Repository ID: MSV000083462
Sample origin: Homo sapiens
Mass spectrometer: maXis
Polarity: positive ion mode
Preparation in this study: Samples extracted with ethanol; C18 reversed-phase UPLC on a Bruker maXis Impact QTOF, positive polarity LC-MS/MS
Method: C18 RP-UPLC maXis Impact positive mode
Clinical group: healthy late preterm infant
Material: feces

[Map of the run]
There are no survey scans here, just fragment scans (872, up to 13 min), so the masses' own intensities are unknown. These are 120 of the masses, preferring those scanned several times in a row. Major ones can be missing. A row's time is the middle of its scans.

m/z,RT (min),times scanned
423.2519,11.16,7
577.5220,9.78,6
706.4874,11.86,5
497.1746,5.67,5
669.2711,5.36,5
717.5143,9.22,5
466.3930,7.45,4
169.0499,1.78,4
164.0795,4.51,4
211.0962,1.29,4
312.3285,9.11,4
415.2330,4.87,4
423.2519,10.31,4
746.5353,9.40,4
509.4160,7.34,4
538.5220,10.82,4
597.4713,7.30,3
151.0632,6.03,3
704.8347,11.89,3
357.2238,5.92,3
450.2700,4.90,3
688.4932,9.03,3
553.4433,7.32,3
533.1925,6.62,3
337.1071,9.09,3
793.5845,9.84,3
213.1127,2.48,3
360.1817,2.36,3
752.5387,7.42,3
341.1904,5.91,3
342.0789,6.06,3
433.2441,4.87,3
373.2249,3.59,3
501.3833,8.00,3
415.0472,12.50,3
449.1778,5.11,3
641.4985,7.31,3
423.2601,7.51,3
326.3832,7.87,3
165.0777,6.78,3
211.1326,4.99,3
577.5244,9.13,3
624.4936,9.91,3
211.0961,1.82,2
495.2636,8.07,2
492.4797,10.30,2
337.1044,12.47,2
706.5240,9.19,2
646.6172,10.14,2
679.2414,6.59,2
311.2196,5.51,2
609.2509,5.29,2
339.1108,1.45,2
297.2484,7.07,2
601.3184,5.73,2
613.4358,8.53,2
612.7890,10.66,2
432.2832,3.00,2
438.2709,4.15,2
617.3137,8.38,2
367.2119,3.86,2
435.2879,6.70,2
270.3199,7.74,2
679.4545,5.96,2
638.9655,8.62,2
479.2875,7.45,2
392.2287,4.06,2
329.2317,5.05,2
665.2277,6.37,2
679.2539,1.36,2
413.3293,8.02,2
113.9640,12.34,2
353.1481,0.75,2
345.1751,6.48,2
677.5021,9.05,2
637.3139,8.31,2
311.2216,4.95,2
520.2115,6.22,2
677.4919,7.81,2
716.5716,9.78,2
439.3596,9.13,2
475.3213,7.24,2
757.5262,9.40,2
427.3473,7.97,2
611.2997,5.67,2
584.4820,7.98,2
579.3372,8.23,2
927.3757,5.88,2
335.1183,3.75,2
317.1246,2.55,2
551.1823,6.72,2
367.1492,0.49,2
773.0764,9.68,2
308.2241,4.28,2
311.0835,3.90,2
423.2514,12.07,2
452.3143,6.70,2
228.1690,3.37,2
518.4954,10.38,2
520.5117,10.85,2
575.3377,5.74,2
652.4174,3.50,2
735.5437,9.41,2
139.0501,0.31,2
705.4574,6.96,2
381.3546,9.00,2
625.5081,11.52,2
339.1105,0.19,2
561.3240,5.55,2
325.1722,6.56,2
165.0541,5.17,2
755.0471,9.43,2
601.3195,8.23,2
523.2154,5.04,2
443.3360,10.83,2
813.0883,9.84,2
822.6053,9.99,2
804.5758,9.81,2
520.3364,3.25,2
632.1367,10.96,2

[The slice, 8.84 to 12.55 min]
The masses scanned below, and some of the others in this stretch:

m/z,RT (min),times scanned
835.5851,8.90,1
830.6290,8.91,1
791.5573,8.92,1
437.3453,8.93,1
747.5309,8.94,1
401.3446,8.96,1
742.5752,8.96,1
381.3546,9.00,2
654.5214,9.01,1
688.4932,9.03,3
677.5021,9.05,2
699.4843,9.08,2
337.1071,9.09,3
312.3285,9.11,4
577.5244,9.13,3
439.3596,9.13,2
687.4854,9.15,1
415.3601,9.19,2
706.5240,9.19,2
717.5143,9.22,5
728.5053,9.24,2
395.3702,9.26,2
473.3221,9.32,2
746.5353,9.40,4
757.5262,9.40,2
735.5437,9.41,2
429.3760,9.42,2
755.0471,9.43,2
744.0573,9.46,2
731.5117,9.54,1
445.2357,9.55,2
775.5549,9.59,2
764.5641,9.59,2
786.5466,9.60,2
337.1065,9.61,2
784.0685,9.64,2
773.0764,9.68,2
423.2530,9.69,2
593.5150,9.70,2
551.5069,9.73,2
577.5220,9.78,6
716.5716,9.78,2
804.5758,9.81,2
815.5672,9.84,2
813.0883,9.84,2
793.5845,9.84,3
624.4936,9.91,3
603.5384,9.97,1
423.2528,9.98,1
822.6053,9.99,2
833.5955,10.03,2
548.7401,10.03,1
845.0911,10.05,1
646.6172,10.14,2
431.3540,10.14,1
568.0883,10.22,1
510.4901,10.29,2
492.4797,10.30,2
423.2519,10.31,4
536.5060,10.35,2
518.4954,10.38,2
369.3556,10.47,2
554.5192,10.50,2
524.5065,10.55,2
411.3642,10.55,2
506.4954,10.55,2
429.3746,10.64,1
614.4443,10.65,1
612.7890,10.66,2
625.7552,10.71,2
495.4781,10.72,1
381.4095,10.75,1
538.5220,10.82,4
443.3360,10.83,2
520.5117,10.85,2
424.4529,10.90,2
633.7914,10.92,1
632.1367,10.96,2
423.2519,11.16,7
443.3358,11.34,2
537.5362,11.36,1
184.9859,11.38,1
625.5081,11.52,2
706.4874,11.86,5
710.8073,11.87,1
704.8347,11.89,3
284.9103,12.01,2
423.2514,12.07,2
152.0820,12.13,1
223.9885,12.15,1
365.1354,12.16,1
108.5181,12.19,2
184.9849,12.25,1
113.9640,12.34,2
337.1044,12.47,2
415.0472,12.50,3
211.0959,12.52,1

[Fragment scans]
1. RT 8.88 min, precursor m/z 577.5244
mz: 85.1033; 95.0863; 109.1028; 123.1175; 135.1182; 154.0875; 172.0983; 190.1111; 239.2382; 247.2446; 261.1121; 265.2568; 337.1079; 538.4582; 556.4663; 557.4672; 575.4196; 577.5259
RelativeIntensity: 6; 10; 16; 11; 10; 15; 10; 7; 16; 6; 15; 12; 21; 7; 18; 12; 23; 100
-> Ion formula probably C37H69O4+.

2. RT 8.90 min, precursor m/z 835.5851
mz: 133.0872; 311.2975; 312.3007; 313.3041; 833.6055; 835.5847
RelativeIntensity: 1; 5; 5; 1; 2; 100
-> [M+Na]+ of C42H84O14; a weak lead is CCCCCCCCCCCCCCCCCC(=O)OCCOCCOCCOCCOCCOCCOCCOCCOCCOCCOCCOCCO or something close to it. Another ion of the same compound would help confirm this. Estimated probability 0.65.
Peak formulas, by exact mass:
- m/z 133.0872 C6H13O3+
- m/z 311.2975 C20H39O2+
- m/z 835.5847 C42H84NaO14+ precursor

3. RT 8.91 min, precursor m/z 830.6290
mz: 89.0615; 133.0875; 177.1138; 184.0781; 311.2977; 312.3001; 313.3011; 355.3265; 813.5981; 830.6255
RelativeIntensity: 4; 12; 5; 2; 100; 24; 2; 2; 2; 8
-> Comes out with scan 2, and together they fit one molecule, C42H84O14, as [M+Na]+ there and [M+NH4]+ here. Likely CCCCCCCCCCCCCCCCCC(=O)OCCOCCOCCOCCOCCOCCOCCOCCOCCOCCOCCOCCO or a close isomer (C42H84O14, [M+NH4]+). Estimated probability 0.72.
Peak formulas, by exact mass:
- m/z 89.0615 C4H9O2+
- m/z 133.0875 C6H13O3+
- m/z 177.1138 C8H17O4+
- m/z 311.2977 C20H39O2+

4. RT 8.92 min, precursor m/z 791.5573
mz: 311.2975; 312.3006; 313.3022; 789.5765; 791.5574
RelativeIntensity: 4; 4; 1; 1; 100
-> [M+Na]+ of C40H80O13; a weak lead is CCCCCCCCCCCCCCCCCC(=O)OCCOCCOCCOCCOCCOCCOCCOCCOCCOCCOCCO or something close to it. Another ion of the same compound would help confirm this. Estimated probability 0.53.
Peak formulas, by exact mass:
- m/z 311.2975 C20H39O2+
- m/z 791.5574 C40H80NaO13+ precursor

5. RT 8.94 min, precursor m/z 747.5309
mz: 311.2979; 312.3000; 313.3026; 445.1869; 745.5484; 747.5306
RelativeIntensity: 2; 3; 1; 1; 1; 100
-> [M+Na]+ of C38H76O12; a weak lead is CCCCCCCCCCCCCCCCCC(=O)OCCOCCOCCOCCOCCOCCOCCOCCOCCOCCO or something close to it. Another ion of the same compound would help confirm this. Estimated probability 0.58.
Peak formulas, by exact mass:
- m/z 311.2979 C20H39O2+
- m/z 747.5306 C38H76NaO12+ precursor

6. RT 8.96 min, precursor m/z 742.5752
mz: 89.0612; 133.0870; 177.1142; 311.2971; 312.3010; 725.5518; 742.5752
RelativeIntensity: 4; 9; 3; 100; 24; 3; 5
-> Elutes with scan 5, and together they fit one molecule, C38H76O12, as [M+Na]+ there and [M+NH4]+ here. [M+NH4]+ of C38H76O12; a weak lead is CCCCCCCCCCCCCCCCCC(=O)OCCOCCOCCOCCOCCOCCOCCOCCOCCOCCO or something close to it. Estimated probability 0.69. Likely class: Fatty Acyls.
Peak formulas, by exact mass:
- m/z 133.0870 C6H13O3+
- m/z 311.2971 C20H39O2+
- m/z 742.5752 C38H80NO12+ precursor

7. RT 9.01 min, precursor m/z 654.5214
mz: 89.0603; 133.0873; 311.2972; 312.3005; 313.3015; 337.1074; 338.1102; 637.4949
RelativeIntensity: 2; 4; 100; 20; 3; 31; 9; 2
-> Likely CCCCCCCCCCCCCCCCCC(=O)OCCOCCOCCOCCOCCOCCOCCOCCO or a close isomer (C34H68O10, [M+NH4]+). Estimated probability 0.71. Likely class: Fatty Acyls.
Peak formulas, by exact mass:
- m/z 311.2972 C20H39O2+

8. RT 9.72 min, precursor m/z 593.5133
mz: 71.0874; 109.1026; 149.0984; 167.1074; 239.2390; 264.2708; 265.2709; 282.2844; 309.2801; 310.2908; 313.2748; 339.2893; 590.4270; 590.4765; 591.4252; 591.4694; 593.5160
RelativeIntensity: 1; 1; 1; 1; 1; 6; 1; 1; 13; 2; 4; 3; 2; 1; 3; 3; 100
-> Ion formula probably C37H69O5+.
Peak formulas, by exact mass:
- m/z 71.0874 C5H11+
- m/z 109.1026 C8H13+
- m/z 149.0984 C10H13O+
- m/z 167.1074 C10H15O2+
- m/z 239.2390 C16H31O+
- m/z 309.2801 C20H37O2+
- m/z 313.2748 C19H37O3+
- m/z 339.2893 C21H39O3+
- m/z 593.5160 C37H69O5+ precursor

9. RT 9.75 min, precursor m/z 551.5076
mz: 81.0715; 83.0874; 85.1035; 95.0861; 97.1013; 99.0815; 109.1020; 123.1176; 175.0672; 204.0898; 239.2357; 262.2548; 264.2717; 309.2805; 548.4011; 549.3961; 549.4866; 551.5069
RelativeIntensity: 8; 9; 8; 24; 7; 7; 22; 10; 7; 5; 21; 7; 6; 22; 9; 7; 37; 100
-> Ion formula probably C35H67O4+. A better scan would help confirm this. Estimated probability 0.89.
Peak formulas, by exact mass:
- m/z 81.0715 C6H9+
- m/z 83.0874 C6H11+
- m/z 95.0861 C7H11+
- m/z 97.1013 C7H13+
- m/z 99.0815 C6H11O+
- m/z 109.1020 C8H13+
- m/z 123.1176 C9H15+
- m/z 239.2357 C16H31O+
- m/z 309.2805 C20H37O2+
- m/z 551.5069 C35H67O4+ precursor

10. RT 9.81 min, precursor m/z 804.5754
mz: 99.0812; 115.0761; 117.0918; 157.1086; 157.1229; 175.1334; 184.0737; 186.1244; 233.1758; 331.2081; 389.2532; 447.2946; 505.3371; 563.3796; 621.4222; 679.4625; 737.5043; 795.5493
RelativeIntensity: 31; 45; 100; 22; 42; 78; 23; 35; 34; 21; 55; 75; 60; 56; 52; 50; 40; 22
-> No confident formula. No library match.

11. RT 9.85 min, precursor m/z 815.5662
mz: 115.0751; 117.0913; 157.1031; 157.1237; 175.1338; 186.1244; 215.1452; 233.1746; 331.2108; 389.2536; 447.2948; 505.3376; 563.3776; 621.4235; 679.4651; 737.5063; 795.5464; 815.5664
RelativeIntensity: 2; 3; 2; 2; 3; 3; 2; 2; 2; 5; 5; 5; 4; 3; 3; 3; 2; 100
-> Ion formula probably C46H81NaO8P+. Another ion of the same compound would help confirm this. Estimated probability 0.63.
Peak formulas, by exact mass:
- m/z 115.0751 C6H11O2+
- m/z 117.0913 C6H13O2+
- m/z 157.1031 C12H13+
- m/z 157.1237 C9H17O2+
- m/z 175.1338 C9H19O3+
- m/z 215.1452 C15H19O+
- m/z 233.1746 C12H25O4+
- m/z 505.3376 C28H51NaO4P+
- m/z 737.5063 C40H75NaO8P+ (loss of C6H6)
- m/z 815.5664 C46H81NaO8P+ precursor

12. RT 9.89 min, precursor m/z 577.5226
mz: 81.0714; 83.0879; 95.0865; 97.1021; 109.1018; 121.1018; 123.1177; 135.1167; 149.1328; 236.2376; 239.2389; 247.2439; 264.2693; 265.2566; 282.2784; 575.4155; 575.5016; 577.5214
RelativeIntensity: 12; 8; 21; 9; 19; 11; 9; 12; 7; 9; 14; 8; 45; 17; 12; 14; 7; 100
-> Ion formula C37H69O4+; adduct and structure open. A better scan would help confirm this. Estimated probability 0.92.
Peak formulas, by exact mass:
- m/z 81.0714 C6H9+
- m/z 95.0865 C7H11+
- m/z 97.1021 C7H13+
- m/z 109.1018 C8H13+
- m/z 121.1018 C9H13+
- m/z 123.1177 C9H15+
- m/z 135.1167 C10H15+
- m/z 149.1328 C11H17+
- m/z 239.2389 C16H31O+
- m/z 247.2439 C18H31+
- m/z 577.5214 C37H69O4+ precursor

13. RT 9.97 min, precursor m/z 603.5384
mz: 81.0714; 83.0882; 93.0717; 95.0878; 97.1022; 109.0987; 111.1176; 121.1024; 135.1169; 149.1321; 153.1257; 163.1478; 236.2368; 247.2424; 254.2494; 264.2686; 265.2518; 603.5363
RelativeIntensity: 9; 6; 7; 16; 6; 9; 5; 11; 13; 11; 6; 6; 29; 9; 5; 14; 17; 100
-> Ion formula C39H71O4+; adduct and structure open.

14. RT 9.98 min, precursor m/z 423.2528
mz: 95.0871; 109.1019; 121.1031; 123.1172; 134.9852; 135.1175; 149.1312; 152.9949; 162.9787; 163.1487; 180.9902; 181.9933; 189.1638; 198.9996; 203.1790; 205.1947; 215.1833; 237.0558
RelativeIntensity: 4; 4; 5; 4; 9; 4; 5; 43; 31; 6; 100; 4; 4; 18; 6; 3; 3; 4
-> Ion C20H40O7P+, likely [M+H]+ of C20H39O7P; structure open. A better scan would help confirm this. Estimated probability 0.85.
Peak formulas, by exact mass:
- m/z 109.1019 C8H13+
- m/z 121.1031 C9H13+
- m/z 134.9852 C3H4O4P+
- m/z 149.1312 C11H17+
- m/z 152.9949 C3H6O5P+
- m/z 162.9787 C4H4O5P+
- m/z 163.1487 C12H19+
- m/z 180.9902 C4H6O6P+
- m/z 189.1638 C14H21+
- m/z 198.9996 C4H8O7P+
- m/z 203.1790 C15H23+
- m/z 237.0558 C8H14O6P+
Chance of each structure for C20H39O7P [M+H]+:
- dibutyl 2-dibutoxyphosphorylbutanedioate, CCCCOC(=O)CC(C(=O)OCCCC)P(=O)(OCCCC)OCCCC 0.30
- (1,4-dioctoxy-1,4-dioxobutan-2-yl)phosphonic acid, CCCCCCCCOC(=O)CC(C(=O)OCCCCCCCC)P(=O)(O)O 0.11
- something else 0.59

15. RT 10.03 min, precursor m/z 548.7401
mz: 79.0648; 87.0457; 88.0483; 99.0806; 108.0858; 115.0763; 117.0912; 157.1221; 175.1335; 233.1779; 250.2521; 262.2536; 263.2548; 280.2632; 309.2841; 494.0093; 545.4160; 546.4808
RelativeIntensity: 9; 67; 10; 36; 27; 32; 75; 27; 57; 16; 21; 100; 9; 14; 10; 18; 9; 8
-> Small ions: 87.0457 C4H7O2+. No confident formula. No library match.

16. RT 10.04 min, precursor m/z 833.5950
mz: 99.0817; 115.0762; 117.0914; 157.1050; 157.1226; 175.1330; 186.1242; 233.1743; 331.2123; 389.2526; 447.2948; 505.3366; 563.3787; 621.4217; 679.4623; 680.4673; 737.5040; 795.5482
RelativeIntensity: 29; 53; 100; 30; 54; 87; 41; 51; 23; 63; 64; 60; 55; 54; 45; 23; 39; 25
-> No confident formula. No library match.

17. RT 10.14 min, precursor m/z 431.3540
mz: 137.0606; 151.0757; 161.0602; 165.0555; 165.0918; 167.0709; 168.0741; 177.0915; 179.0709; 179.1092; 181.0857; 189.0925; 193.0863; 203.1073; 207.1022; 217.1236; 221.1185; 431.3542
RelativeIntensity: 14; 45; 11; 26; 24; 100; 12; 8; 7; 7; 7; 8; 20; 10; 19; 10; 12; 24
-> Ion C28H47O3+, likely [M+H]+ of C28H46O3; structure open. Estimated probability 0.72.
Peak formulas, by exact mass:
- m/z 137.0606 C8H9O2+
- m/z 151.0757 C9H11O2+
- m/z 161.0602 C10H9O2+
- m/z 165.0555 C9H9O3+
- m/z 165.0918 C10H13O2+
- m/z 167.0709 C9H11O3+
- m/z 177.0915 C11H13O2+
- m/z 179.0709 C10H11O3+
- m/z 179.1092 C11H15O2+
- m/z 181.0857 C10H13O3+
- m/z 189.0925 C12H13O2+
- m/z 193.0863 C11H13O3+
- m/z 203.1073 C13H15O2+
- m/z 207.1022 C12H15O3+
- m/z 217.1236 C14H17O2+
- m/z 221.1185 C13H17O3+
- m/z 431.3542 C28H47O3+ precursor
Chance of each structure for C28H46O3 [M+H]+:
- CC1=C(C)C2=C(CCC(C)(CCCC(C)CCCC(C)CCCC(C)C)O2)C(=O)C1=O 0.11
- CC(=CCC1=C(O)C(C)=C(C)C(=O)C1=O)CCCC(C)CCCC(C)CCCC(C)C 0.06
- Cc1c(O)cc2c(c1C)OC(C)(CCCC(C)CCCC(C)CCCC(C)C)CC2=O 0.05
- Cc1c(O)cc2c(c1C=O)OC(C)(CCCC(C)CCCC(C)CCCC(C)C)CC2 0.03
- something else 0.75

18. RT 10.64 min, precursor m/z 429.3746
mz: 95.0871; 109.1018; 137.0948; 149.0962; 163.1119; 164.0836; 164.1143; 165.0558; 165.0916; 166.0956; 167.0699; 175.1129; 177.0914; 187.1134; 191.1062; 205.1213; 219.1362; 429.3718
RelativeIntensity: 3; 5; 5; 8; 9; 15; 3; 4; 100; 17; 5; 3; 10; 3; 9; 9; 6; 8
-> Ion C29H49O2+, likely [M+H]+ of C29H48O2; structure open. Estimated probability 0.73.
Peak formulas, by exact mass:
- m/z 109.1018 C8H13+
- m/z 137.0948 C9H13O+
- m/z 149.0962 C10H13O+
- m/z 163.1119 C11H15O+
- m/z 165.0916 C10H13O2+
- m/z 177.0914 C11H13O2+
- m/z 191.1062 C12H15O2+
- m/z 205.1213 C13H17O2+
- m/z 219.1362 C14H19O2+
- m/z 429.3718 C29H49O2+ precursor

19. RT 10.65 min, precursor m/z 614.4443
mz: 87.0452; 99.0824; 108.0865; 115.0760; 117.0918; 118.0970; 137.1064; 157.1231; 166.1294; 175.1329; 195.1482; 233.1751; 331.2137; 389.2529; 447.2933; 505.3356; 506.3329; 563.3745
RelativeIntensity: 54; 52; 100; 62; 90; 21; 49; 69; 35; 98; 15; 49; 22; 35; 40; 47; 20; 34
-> Small ions: 99.0824 C6H11O+, 87.0452 C4H7O2+. No confident formula. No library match.

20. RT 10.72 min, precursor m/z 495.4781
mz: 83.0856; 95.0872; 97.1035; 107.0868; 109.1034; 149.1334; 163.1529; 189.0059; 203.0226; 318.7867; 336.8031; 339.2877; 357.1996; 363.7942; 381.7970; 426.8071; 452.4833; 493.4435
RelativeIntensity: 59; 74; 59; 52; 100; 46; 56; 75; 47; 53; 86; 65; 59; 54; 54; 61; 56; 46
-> Ion formula probably C32H63O3+. A better scan would help confirm this.

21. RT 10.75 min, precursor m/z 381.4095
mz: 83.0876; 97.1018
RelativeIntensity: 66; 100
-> Ion formula probably C26H53O+. A better scan would help confirm this. Estimated probability 0.69.
Peak formulas, by exact mass:
- m/z 83.0876 C6H11+
- m/z 97.1018 C7H13+

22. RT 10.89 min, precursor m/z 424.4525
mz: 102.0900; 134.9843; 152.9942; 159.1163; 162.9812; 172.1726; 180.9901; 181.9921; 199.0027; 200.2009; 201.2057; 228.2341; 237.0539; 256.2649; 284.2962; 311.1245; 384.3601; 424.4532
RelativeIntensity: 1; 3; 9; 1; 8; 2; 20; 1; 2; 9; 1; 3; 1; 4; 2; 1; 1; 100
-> Ion formula C28H58NO+; adduct and structure open. A better scan would help confirm this.

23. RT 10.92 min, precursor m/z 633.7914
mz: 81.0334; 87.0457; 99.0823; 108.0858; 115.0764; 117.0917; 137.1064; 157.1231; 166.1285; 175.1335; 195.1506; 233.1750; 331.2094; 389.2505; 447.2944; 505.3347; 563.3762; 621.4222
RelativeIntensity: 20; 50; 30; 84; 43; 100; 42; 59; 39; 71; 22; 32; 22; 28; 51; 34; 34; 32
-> Small ions: 99.0823 C6H11O+, 87.0457 C4H7O2+. No confident formula. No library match.

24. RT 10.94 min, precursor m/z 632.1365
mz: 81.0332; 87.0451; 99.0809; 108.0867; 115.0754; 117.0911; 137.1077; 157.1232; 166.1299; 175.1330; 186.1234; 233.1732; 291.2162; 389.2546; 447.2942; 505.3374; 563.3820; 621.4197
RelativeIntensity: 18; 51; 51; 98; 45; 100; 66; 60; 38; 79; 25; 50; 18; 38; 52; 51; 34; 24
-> Small ions: 87.0451 C4H7O2+. No confident formula. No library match.

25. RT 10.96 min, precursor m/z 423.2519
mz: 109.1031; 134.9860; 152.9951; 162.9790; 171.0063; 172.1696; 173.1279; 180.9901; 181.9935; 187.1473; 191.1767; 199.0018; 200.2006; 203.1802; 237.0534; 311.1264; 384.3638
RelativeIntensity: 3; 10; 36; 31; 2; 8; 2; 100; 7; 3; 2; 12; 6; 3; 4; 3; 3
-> Tentatively dibutyl 2-dibutoxyphosphorylbutanedioate, CCCCOC(=O)CC(C(=O)OCCCC)P(=O)(OCCCC)OCCCC (C20H39O7P, [M+H]+). A better scan would help confirm this. Estimated probability 0.58.
Peak formulas, by exact mass:
- m/z 134.9860 C3H4O4P+
- m/z 152.9951 C3H6O5P+
- m/z 162.9790 C4H4O5P+
- m/z 180.9901 C4H6O6P+
Chance of each structure for C20H39O7P [M+H]+:
- dibutyl 2-dibutoxyphosphorylbutanedioate, CCCCOC(=O)CC(C(=O)OCCCC)P(=O)(OCCCC)OCCCC 0.58
- something else 0.42

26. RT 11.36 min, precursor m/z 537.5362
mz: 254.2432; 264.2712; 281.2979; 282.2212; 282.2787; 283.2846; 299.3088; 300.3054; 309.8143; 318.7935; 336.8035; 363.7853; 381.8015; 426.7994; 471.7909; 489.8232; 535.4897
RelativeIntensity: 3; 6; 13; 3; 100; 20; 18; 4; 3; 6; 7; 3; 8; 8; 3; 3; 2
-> [M+H]+ of C34H68N2O2; a weak lead is N-[2-(hexadecanoylamino)ethyl]hexadecanamide, CCCCCCCCCCCCCCCC(=O)NCCNC(=O)CCCCCCCCCCCCCCC or something close to it. Estimated probability 0.66. Likely class: Fatty Acyls.
Peak formulas, by exact mass:
- m/z 264.2712 C18H34N+
- m/z 281.2979 C18H37N2+
- m/z 282.2787 C18H36NO+
- m/z 299.3088 C18H39N2O+

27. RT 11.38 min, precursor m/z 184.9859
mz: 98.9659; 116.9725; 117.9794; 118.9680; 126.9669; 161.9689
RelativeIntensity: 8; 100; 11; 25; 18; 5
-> Reads as inorganic or metal-containing ion. Estimated probability 0.80.

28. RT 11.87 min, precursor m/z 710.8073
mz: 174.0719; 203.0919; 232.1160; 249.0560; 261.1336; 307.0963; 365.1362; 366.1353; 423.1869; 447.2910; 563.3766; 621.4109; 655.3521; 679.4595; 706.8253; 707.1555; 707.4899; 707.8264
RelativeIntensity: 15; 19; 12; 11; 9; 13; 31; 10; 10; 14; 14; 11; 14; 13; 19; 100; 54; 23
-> No confident formula. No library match.

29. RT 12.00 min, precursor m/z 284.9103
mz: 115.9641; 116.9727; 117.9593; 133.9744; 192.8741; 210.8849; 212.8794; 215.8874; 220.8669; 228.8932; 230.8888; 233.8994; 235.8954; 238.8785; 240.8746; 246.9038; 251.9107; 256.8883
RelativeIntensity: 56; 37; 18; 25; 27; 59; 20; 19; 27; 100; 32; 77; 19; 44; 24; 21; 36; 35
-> Reads as inorganic or metal-containing ion. Estimated probability 0.80.

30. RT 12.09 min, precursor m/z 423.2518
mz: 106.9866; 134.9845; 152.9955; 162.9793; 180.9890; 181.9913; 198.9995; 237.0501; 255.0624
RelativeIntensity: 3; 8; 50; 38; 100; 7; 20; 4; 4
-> Tentatively dibutyl 2-dibutoxyphosphorylbutanedioate, CCCCOC(=O)CC(C(=O)OCCCC)P(=O)(OCCCC)OCCCC (C20H39O7P, [M+H]+). A better scan would help confirm this. Estimated probability 0.58.
Peak formulas, by exact mass:
- m/z 134.9845 C3H4O4P+
- m/z 152.9955 C3H6O5P+
- m/z 162.9793 C4H4O5P+
- m/z 180.9890 C4H6O6P+
- m/z 198.9995 C4H8O7P+
- m/z 255.0624 C8H16O7P+
Chance of each structure for C20H39O7P [M+H]+:
- dibutyl 2-dibutoxyphosphorylbutanedioate, CCCCOC(=O)CC(C(=O)OCCCC)P(=O)(OCCCC)OCCCC 0.58
- something else 0.42

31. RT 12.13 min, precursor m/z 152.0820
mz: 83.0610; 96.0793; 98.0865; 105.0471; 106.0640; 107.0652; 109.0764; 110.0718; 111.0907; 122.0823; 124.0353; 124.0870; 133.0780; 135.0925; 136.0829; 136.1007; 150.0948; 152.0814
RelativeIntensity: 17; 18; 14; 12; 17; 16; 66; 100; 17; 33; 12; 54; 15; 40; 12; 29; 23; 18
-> Ion C7H10N3O+, likely [M+H]+ of C7H9N3O; structure open.

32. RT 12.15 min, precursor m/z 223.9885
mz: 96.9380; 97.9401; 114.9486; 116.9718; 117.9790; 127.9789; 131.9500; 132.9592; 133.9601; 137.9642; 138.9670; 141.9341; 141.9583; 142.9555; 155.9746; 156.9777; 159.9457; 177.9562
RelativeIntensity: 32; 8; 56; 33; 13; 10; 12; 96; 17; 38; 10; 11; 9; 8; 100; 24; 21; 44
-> Reads as inorganic or metal-containing ion. Estimated probability 0.80.

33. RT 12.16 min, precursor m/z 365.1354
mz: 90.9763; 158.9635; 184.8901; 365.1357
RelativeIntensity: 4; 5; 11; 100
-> Ion formula probably C20H22NaO5+. A better scan would help confirm this.

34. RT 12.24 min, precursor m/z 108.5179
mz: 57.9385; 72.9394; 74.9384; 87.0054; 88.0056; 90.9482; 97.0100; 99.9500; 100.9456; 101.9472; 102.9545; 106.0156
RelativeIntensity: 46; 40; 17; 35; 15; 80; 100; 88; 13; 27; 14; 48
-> Reads as inorganic or metal-containing ion. A better scan would help confirm this. Estimated probability 0.78.

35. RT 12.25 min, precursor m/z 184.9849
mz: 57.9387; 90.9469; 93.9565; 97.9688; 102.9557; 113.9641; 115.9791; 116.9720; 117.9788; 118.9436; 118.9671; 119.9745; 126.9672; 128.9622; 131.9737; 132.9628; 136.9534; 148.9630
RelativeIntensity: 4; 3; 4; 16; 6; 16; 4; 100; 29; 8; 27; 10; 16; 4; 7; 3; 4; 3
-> Reads as inorganic or metal-containing ion. Estimated probability 0.80.

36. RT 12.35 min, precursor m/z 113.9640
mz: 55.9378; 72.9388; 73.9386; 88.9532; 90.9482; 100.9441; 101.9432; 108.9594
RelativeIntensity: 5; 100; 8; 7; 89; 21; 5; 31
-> Reads as inorganic or metal-containing ion. Estimated probability 0.80.

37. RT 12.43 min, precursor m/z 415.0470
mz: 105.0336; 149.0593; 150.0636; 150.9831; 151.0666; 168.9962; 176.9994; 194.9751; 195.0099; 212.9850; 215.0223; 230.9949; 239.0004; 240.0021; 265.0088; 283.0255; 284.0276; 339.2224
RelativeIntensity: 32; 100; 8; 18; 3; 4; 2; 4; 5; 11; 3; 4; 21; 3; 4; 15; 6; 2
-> Ranked ion formulas (unconfirmed): C15H15N2O10S+, score 0.09. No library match.

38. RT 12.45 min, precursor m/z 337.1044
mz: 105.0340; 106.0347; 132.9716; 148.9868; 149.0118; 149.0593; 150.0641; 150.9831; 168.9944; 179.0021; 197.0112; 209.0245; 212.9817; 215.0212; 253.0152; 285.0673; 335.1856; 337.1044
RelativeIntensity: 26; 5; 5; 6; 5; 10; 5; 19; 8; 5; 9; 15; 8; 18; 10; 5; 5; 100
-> Ion formula probably C18H18NaO5+. A better scan would help confirm this.

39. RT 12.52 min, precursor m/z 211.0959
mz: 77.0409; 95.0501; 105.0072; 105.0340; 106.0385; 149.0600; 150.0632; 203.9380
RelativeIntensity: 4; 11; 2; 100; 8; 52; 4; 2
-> [M+H]+ of C11H14O4, probably 2-(2-Hydroxyethoxy)ethyl benzoate, O=C(OCCOCCO)c1ccccc1. Estimated probability 0.75.
Peak formulas, by exact mass:
- m/z 95.0501 C6H7O+
- m/z 105.0340 C7H5O+ benzoyl
- m/z 149.0600 C9H9O2+ (*CCOC(=O)c1ccccc1)
Chance of each structure for C11H14O4 [M+H]+:
- 2-(2-Hydroxyethoxy)ethyl benzoate, O=C(OCCOCCO)c1ccccc1 0.75
- something else 0.25

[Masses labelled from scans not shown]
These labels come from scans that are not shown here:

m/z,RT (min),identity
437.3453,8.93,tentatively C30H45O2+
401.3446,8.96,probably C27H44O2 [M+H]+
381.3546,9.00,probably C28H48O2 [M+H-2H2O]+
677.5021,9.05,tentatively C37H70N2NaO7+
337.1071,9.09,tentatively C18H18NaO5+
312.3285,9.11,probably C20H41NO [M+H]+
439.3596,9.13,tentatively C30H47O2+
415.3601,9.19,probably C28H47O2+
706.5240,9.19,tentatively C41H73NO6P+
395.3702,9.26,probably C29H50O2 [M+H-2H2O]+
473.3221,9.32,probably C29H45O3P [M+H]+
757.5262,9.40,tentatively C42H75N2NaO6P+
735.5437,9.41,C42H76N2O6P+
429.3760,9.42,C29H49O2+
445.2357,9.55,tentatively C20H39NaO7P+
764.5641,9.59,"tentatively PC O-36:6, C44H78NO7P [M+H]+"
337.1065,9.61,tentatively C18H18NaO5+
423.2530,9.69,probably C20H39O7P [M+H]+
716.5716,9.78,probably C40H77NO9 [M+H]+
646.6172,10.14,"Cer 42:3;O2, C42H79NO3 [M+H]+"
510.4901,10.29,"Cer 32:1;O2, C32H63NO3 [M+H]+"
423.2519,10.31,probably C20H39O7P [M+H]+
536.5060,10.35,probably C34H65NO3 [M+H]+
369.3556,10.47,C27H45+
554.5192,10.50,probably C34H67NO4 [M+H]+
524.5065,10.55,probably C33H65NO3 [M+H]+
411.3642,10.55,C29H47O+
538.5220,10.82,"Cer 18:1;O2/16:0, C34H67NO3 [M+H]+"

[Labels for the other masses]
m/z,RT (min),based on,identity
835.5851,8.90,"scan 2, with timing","probably [M+Na]+ of the molecule that gives 830.6290 (C42H84O14), usually a lab contaminant"
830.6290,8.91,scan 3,"likely CCCCCCCCCCCCCCCCCC(=O)OCCOCCOCCOCCOCCOCCOCCOCCOCCOCCOCCOCCO or an isomer, C42H84O14 [M+NH4]+, usually a lab contaminant"
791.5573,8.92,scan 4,"tentatively CCCCCCCCCCCCCCCCCC(=O)OCCOCCOCCOCCOCCOCCOCCOCCOCCOCCOCCO or an isomer, C40H80O13 [M+Na]+, usually a lab contaminant"
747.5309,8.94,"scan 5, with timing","probably [M+Na]+ of the molecule that gives 742.5752 (C38H76O12), usually a lab contaminant"
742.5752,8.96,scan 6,"tentatively CCCCCCCCCCCCCCCCCC(=O)OCCOCCOCCOCCOCCOCCOCCOCCOCCOCCO or an isomer, C38H76O12 [M+NH4]+, usually a lab contaminant"
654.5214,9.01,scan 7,"likely CCCCCCCCCCCCCCCCCC(=O)OCCOCCOCCOCCOCCOCCOCCOCCO or an isomer, C34H68O10 [M+NH4]+, usually a lab contaminant"
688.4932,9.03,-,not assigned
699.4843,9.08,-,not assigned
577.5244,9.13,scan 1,tentatively C37H69O4+
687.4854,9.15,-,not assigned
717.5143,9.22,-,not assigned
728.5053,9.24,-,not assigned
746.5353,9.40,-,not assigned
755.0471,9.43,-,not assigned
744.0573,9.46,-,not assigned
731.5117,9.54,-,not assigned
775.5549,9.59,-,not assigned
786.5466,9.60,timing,probably [M+Na]+ of the molecule that gives 764.5641 (tentatively PC O-36:6)
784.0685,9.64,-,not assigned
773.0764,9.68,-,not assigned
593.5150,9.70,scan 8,tentatively C37H69O5+
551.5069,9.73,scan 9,tentatively C35H67O4+
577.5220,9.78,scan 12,probably C37H69O4+
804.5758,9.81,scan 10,not assigned
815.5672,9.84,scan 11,tentatively C46H81NaO8P+
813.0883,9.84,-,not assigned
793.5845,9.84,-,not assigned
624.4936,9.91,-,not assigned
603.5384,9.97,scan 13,probably C39H71O4+
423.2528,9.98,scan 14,probably C20H39O7P [M+H]+
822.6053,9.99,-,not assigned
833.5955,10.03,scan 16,not assigned
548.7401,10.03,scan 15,not assigned
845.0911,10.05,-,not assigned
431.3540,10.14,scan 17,probably C28H46O3 [M+H]+
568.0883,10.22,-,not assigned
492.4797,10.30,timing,probably [M+H-H2O]+ of the molecule that gives 510.4901 (Cer 32:1;O2)
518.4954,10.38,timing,probably [M+H-H2O]+ of the molecule that gives 536.5060 (C34H65NO3)
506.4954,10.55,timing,probably [M+H-H2O]+ of the molecule that gives 524.5065 (C33H65NO3)
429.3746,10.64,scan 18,probably C29H48O2 [M+H]+
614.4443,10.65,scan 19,not assigned
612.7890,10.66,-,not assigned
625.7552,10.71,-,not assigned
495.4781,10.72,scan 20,tentatively C32H63O3+
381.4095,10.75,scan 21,tentatively C26H53O+
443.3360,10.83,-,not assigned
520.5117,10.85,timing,probably [M+H-H2O]+ of the molecule that gives 538.5220 (Cer 18:1;O2/16:0)
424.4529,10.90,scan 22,probably C28H58NO+
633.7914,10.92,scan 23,not assigned
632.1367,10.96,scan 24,not assigned
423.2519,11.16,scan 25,"tentatively dibutyl 2-dibutoxyphosphorylbutanedioate, C20H39O7P [M+H]+, usually a lab contaminant"
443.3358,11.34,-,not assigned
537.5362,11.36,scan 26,"tentatively N-[2-(hexadecanoylamino)ethyl]hexadecanamide or an isomer, C34H68N2O2 [M+H]+, usually a lab contaminant"
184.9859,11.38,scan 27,probably an inorganic or metal-containing ion
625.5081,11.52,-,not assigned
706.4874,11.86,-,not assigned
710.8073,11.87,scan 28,not assigned
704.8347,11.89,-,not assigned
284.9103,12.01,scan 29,probably an inorganic or metal-containing ion
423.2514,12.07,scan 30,"tentatively dibutyl 2-dibutoxyphosphorylbutanedioate, C20H39O7P [M+H]+, usually a lab contaminant"
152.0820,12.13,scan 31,probably C7H9N3O [M+H]+
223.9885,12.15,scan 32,probably an inorganic or metal-containing ion
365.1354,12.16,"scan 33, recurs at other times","tentatively C20H22NaO5+ (perhaps background, or a peak's tail)"
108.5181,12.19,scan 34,probably an inorganic or metal-containing ion
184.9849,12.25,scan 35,probably an inorganic or metal-containing ion
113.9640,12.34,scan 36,probably an inorganic or metal-containing ion
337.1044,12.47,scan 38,tentatively C18H18NaO5+
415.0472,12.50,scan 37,not assigned
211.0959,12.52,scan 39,"likely 2-(2-Hydroxyethoxy)ethyl benzoate, C11H14O4 [M+H]+, usually a lab contaminant"

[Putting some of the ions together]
- At 8.91 min, 2 masses probably come from one molecule, likely CCCCCCCCCCCCCCCCCC(=O)OCCOCCOCCOCCOCCOCCOCCOCCOCCOCCOCCOCCO or an isomer (C42H84O14), usually a lab contaminant: 830.6290 [M+NH4]+ and 835.5851 [M+Na]+.
- At 8.96 min, 2 masses probably come from one molecule, tentatively CCCCCCCCCCCCCCCCCC(=O)OCCOCCOCCOCCOCCOCCOCCOCCOCCOCCO or an isomer (C38H76O12), usually a lab contaminant: 742.5752 [M+NH4]+ and 747.5309 [M+Na]+.
- At 9.59 min, 2 masses probably come from one molecule, tentatively PC O-36:6 (C44H78NO7P): 764.5641 [M+H]+ and 786.5466 [M+Na]+.
- At 10.29 min, 2 masses probably come from one molecule, Cer 32:1;O2 (C32H63NO3): 510.4901 [M+H]+ and 492.4797 [M+H-H2O]+.
- At 10.35 min, 2 masses probably come from one molecule, C34H65NO3: 536.5060 [M+H]+ and 518.4954 [M+H-H2O]+.
- At 10.55 min, 2 masses probably come from one molecule, C33H65NO3: 524.5065 [M+H]+ and 506.4954 [M+H-H2O]+.
- At 10.82 min, 2 masses probably come from one molecule, Cer 18:1;O2/16:0 (C34H67NO3): 538.5220 [M+H]+ and 520.5117 [M+H-H2O]+.